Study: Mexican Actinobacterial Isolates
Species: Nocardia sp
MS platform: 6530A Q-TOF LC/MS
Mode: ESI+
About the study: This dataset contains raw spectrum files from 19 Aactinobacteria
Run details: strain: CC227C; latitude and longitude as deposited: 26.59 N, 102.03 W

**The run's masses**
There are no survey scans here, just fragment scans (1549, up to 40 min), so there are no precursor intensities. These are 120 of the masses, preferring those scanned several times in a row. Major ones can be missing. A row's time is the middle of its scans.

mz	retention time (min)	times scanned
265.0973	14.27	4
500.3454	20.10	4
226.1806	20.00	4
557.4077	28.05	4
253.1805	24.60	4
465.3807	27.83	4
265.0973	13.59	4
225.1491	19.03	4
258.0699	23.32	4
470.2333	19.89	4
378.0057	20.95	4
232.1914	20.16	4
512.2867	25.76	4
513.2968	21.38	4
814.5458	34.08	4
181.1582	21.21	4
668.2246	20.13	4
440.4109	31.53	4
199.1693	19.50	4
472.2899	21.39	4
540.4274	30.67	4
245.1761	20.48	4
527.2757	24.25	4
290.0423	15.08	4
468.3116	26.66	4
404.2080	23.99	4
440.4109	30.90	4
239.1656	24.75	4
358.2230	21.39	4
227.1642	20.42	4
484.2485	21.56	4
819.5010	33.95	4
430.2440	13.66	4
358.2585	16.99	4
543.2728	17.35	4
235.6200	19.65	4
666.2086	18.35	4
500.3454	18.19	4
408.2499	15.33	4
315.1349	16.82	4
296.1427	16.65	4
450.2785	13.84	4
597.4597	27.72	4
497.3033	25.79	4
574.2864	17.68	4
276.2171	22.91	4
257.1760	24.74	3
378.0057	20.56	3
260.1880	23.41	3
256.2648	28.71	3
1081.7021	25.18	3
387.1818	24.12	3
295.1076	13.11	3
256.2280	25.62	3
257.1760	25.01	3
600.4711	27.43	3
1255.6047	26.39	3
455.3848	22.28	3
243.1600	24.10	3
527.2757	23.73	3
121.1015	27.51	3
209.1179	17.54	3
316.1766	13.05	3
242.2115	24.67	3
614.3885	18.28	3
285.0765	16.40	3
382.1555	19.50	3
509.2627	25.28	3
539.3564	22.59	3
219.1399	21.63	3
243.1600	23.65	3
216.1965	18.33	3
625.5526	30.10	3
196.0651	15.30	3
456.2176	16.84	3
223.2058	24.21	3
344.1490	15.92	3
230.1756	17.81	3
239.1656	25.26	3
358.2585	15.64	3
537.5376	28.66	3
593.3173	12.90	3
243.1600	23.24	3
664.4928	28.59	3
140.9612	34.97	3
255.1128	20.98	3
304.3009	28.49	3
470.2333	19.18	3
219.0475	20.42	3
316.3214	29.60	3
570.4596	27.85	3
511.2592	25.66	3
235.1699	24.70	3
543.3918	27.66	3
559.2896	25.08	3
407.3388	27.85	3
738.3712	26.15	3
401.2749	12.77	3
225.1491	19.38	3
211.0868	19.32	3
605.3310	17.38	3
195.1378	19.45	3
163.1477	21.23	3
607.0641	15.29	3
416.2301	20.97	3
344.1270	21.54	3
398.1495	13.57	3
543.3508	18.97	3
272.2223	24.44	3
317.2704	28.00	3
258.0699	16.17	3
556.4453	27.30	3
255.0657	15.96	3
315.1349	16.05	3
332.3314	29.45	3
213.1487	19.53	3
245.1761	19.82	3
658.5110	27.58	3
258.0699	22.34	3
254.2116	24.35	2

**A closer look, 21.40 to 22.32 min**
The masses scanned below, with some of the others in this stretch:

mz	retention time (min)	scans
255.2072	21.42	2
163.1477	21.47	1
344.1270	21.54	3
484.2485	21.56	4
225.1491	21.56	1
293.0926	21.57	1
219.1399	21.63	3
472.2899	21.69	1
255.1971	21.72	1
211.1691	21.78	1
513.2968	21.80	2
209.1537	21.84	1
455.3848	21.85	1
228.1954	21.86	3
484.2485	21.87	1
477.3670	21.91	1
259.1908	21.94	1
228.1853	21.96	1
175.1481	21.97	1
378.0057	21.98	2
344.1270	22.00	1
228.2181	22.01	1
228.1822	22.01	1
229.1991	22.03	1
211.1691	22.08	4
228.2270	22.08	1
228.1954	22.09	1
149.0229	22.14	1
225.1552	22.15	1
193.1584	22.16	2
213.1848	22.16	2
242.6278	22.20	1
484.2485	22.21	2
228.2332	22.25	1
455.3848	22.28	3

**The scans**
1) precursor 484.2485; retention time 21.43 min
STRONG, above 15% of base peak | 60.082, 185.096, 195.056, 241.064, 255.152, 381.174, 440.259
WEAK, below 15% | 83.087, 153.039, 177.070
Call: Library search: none. Formula: undetermined. Mass differences fit CO2 to 440.259. Small ions: 83.087 C6H11+, 60.082 C3H10N+.

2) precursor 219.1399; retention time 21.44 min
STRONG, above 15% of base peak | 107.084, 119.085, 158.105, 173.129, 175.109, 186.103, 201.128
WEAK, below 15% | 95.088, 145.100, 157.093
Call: Ion formula probably C14H19O2+. A better scan would help confirm this. Some main peaks are unassigned, so the spectrum may be mixed.

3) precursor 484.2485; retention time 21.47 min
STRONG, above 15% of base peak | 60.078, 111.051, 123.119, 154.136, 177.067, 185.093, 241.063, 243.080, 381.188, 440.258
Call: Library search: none. Formula: undetermined. Mass differences fit CO2 to 440.258.

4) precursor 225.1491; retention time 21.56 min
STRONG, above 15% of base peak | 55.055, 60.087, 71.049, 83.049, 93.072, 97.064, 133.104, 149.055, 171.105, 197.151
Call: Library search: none. Formula: undetermined. Small ions: 55.055 C4H7+.

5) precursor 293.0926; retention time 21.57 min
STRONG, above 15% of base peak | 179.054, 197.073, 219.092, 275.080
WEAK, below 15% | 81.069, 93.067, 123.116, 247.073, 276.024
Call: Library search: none. Candidate ion formulas, none certain: C12H18N2NaO3S+, score 0.12. Mass differences fit H2O to 275.080, C2H2O3 to 219.092.

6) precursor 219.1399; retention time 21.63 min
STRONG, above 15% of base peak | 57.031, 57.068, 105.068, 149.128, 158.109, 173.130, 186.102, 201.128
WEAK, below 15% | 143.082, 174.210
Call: Assigned product ions: 201.128 C14H17O+, 105.068 C8H9+, 57.068 C4H9+. Ion formula C14H19O2+; adduct and structure open.

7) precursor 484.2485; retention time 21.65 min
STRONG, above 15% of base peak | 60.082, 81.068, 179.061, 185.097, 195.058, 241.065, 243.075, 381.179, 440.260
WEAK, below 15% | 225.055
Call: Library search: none. Formula: undetermined. Mass differences fit CO2 to 440.260. Small ions: 60.082 C3H10N+.

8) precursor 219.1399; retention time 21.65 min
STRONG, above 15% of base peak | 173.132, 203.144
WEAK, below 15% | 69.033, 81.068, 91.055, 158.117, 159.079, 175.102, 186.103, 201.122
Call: Ion formula C14H19O2+; adduct and structure open. A better scan would help confirm this.

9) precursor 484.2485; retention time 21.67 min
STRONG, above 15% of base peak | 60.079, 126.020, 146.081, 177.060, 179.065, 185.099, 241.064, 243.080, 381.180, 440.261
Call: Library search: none. Formula: undetermined. Mass differences fit CO2 to 440.261.

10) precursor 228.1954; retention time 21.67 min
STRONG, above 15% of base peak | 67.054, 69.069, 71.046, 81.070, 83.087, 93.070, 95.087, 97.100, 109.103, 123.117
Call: Assigned ions: 83.087 C6H11+, 69.069 C5H9+. Ion formula C13H26NO2+; adduct and structure open. Likely class: Fatty Acyls.

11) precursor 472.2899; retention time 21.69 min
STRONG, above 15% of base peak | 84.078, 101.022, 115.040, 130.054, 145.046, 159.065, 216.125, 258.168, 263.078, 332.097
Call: Assigned product ions: 258.168 C13H24NO4+, 159.065 C7H11O4+, 115.040 C5H7O3+, 101.022 C4H5O3+. Ion formula probably C24H42NO8+.

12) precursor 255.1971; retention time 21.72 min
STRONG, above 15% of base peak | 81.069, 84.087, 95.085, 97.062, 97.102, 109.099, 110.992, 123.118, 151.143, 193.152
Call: Ion formula probably C15H27O3+. Another ion of the same compound would help confirm this.

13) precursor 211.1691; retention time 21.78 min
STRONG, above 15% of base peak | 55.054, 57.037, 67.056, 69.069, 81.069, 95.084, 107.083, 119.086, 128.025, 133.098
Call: Ion formula C13H23O2+; adduct and structure open. A better scan would help confirm this.

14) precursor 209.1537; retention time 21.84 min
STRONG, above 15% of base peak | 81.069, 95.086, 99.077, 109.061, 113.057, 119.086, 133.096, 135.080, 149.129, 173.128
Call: Ion formula C13H21O2+; adduct and structure open.
Ranked candidates for C13H20O2 [M+H]+:
- CC12CCC(O)C(C)(C)C1=CCCC2=O (0.12)
- CC1CC=C2C(C)(C)CC(=O)CC2(C)O1 (0.06)
- not listed (0.82)

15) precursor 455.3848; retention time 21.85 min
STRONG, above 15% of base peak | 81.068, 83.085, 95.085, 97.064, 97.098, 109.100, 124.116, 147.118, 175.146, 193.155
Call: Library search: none. Candidate ion formulas, none certain: C26H51N2O4+, score 0.52. The first would be C26H50N2O4 as [M+H]+. Assuming C26H51N2O4+: assigned product ions: 109.100 C8H13+, 97.064 C6H9O+, 95.085 C7H11+, 83.085 C6H11+.

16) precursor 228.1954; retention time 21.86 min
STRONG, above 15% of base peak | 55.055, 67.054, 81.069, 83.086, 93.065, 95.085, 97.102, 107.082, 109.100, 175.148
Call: Assigned ions: 175.148 C13H19+, 109.100 C8H13+, 97.102 C7H13+, 95.085 C7H11+, 81.069 C6H9+, 55.055 C4H7+. Ion formula C13H26NO2+; adduct and structure open.

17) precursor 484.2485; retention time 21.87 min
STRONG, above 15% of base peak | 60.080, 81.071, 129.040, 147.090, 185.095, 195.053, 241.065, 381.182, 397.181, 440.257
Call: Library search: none. Formula: undetermined. Mass differences fit CO2 to 440.257. Small ions: 81.071 C6H9+, 60.080 C3H10N+.

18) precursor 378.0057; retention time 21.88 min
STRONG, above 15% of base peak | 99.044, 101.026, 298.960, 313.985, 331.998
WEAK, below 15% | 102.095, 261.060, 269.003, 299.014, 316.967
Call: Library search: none. Candidate ion formulas, none certain: C11H12N3O8S2+, score 0.45; C10H8N3O13+, score 0.34; C16H10Cl2N3O4+, score 0.10. Mass differences fit CH2O2 to 331.998.

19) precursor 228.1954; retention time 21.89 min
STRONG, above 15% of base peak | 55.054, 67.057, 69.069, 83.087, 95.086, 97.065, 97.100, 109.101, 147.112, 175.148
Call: Fragments: 175.148 C13H19+, 109.101 C8H13+, 95.086 C7H11+, 83.087 C6H11+, 69.069 C5H9+, 55.054 C4H7+. Ion formula C13H26NO2+; adduct and structure open.

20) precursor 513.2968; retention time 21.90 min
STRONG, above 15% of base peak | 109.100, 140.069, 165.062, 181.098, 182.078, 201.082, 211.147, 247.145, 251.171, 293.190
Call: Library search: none. Formula: undetermined.

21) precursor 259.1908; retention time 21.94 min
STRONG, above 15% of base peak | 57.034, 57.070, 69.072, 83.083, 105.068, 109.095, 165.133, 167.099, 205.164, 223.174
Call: Fragment formulas: 105.068 C8H9+, 57.070 C4H9+, 57.034 C3H5O+. C14H27O4+; most likely C14H26O4 as [M+H]+. No structure assigned. Some main peaks are unassigned, so the spectrum may be mixed.

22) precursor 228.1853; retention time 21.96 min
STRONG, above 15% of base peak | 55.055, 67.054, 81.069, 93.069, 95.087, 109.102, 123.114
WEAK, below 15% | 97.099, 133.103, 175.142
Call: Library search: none. Formula: undetermined.

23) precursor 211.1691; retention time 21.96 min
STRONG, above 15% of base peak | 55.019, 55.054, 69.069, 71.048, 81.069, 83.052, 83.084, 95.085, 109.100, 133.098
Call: Fragments: 109.100 C8H13+, 95.085 C7H11+, 81.069 C6H9+, 71.048 C4H7O+, 69.069 C5H9+, 55.054 C4H7+. Tentatively the lipid FA 13:1;O (C13H24O3, [M+H-H2O]+).

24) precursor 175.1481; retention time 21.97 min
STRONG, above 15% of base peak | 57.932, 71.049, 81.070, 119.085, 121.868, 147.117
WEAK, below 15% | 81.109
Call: Fragments: 147.117 C11H15+, 119.085 C9H11+, 81.070 C6H9+. Ion formula probably C13H19+. May be an in-source fragment.

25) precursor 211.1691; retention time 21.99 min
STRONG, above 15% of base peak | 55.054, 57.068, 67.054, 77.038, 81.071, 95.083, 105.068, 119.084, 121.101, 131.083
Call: Assigned product ions: 121.101 C9H13+, 105.068 C8H9+, 81.071 C6H9+, 77.038 C6H5+, 67.054 C5H7+, 55.054 C4H7+. C13H23O2+; most likely C13H22O2 as [M+H]+. No structure assigned.
Ranked candidates for C13H22O2 [M+H]+:
- Bornyl propanoate, CCC(=O)OC1CC2CCC1(C)C2(C)C (0.32)
- 10-methyldodec-3-en-4-olide, CCC(C)CCCCCC1=CCC(=O)O1 (0.10)
- 4-ethyl-4-methyl-3-oxaspiro[5.5]undec-10-en-9-ol, CCC1(C)CC2(C=CC(O)CC2)CCO1 (0.03)
- not listed (0.55)

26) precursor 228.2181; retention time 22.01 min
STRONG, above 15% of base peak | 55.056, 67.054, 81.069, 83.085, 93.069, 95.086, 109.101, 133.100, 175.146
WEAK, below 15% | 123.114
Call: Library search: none. Formula: undetermined.

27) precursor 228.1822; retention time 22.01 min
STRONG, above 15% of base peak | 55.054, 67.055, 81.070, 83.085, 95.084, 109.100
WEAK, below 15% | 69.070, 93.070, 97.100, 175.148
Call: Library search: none. Formula: undetermined.

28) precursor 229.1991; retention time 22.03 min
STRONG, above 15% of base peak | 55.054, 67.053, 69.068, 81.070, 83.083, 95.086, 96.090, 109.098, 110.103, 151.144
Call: Ion formula C13H26NO2+; adduct and structure open. What was isolated is the M+1 isotope of that ion.

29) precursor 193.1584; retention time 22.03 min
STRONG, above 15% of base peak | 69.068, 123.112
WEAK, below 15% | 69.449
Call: Ion formula probably C13H21O+. Another ion of the same compound would help confirm this. Some main peaks are unassigned, so the spectrum may be mixed.

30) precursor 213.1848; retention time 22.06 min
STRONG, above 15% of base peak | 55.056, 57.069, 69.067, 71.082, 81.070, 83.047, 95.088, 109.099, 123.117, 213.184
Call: Peaks explained: 123.117 C9H15+, 83.047 C5H7O+, 81.070 C6H9+, 57.069 C4H9+. Ion formula C13H25O2+; adduct and structure open.
Ranked candidates for C13H24O2 [M+H]+:
- tridecane-2,3-dione, CCCCCCCCCCC(=O)C(C)=O (0.14)
- 4,8-dimethyl-undecane-3,7-diene-1,11-diol, CC(=CCCO)CCC=C(C)CCCO (0.04)
- not listed (0.82)

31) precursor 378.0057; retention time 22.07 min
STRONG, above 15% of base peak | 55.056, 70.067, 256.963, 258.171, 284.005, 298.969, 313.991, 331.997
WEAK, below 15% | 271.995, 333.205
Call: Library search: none. Candidate ion formulas, none certain: C16H10Cl2N3O4+, score 0.08. Mass differences fit CH2O2 to 331.997, CH2O2 + H2O to 313.991. Small ions: 55.056 C4H7+.

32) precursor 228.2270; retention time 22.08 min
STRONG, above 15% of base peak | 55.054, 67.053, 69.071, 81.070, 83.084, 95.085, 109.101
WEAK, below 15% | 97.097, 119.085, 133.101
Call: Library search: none. Formula: undetermined.

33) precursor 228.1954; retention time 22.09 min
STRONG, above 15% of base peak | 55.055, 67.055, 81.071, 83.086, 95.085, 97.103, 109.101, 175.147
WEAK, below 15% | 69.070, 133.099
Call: Assigned ions: 109.101 C8H13+, 95.085 C7H11+, 83.086 C6H11+, 81.071 C6H9+, 67.055 C5H7+, 55.055 C4H7+. Ion formula C13H26NO2+; adduct and structure open.

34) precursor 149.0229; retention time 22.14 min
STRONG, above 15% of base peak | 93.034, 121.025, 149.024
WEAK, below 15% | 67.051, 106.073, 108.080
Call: Ion formula probably C8H5O3+.

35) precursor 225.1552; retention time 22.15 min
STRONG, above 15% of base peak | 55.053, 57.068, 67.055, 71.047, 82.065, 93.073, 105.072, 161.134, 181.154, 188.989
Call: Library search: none. Formula: undetermined. Small ions: 57.068 C4H9+, 55.053 C4H7+.

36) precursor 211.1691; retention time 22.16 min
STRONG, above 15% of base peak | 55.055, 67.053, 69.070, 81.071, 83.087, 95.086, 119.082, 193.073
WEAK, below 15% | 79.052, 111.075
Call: Ion formula C13H23O2+; adduct and structure open.

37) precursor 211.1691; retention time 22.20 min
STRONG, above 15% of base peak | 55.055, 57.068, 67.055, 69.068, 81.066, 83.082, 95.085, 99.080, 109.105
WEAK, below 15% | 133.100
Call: Assigned ions: 95.085 C7H11+, 67.055 C5H7+, 55.055 C4H7+. Tentatively the lipid FA 13:1;O (C13H24O3, [M+H-H2O]+).

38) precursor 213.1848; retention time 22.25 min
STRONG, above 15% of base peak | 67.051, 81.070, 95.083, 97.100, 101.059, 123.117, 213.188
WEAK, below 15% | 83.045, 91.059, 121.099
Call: Fragment formulas: 123.117 C9H15+, 97.100 C7H13+, 81.070 C6H9+. Ion formula C13H25O2+; adduct and structure open.

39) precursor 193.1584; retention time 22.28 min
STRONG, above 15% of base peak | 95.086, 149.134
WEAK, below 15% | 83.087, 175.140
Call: Assigned ions: 149.134 C11H17+, 95.086 C7H11+, 83.087 C6H11+. Ion formula probably C13H21O+.
Ranked candidates for C13H20O [M+H]+:
- Damascone, CC=CC(=O)C1=C(C)CCCC1(C)C (0.18)
- not listed (0.82)

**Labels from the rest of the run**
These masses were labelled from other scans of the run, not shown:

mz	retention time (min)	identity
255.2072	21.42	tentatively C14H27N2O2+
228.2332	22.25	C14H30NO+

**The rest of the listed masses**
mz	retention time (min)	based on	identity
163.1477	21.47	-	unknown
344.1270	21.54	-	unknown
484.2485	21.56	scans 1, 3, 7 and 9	unknown
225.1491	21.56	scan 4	unknown
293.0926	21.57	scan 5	unknown
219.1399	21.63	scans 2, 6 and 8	tentatively C14H19O2+ (the spectrum may be mixed)
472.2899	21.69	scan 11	tentatively C24H42NO8+
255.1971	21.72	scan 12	tentatively C15H27O3+
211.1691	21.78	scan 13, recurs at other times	probably C13H23O2+ (perhaps background, or a peak's tail)
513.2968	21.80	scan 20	unknown
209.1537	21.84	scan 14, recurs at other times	C13H21O2+ (perhaps background, or a peak's tail)
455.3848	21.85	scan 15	unknown
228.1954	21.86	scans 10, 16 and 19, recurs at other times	C13H26NO2+ (perhaps background, or a peak's tail)
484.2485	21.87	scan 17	unknown
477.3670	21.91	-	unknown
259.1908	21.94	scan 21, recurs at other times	probably C14H26O4 [M+H]+ (the spectrum may be mixed) (perhaps background, or a peak's tail)
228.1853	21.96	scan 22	unknown
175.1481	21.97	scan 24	tentatively C13H19+
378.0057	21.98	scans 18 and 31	unknown
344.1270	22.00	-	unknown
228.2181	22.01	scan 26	unknown
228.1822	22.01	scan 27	unknown
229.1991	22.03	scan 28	perhaps an isotope peak of C13H26NO2+
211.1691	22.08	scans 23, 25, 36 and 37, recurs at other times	tentatively FA 13:1;O, C13H24O3 [M+H-H2O]+ (perhaps background, or a peak's tail)
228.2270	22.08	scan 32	unknown
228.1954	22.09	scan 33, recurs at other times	C13H26NO2+ (perhaps background, or a peak's tail)
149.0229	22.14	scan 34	tentatively C8H5O3+
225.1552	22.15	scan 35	unknown
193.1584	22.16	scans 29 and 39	tentatively C13H21O+ (the spectrum may be mixed)
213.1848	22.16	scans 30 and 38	C13H25O2+
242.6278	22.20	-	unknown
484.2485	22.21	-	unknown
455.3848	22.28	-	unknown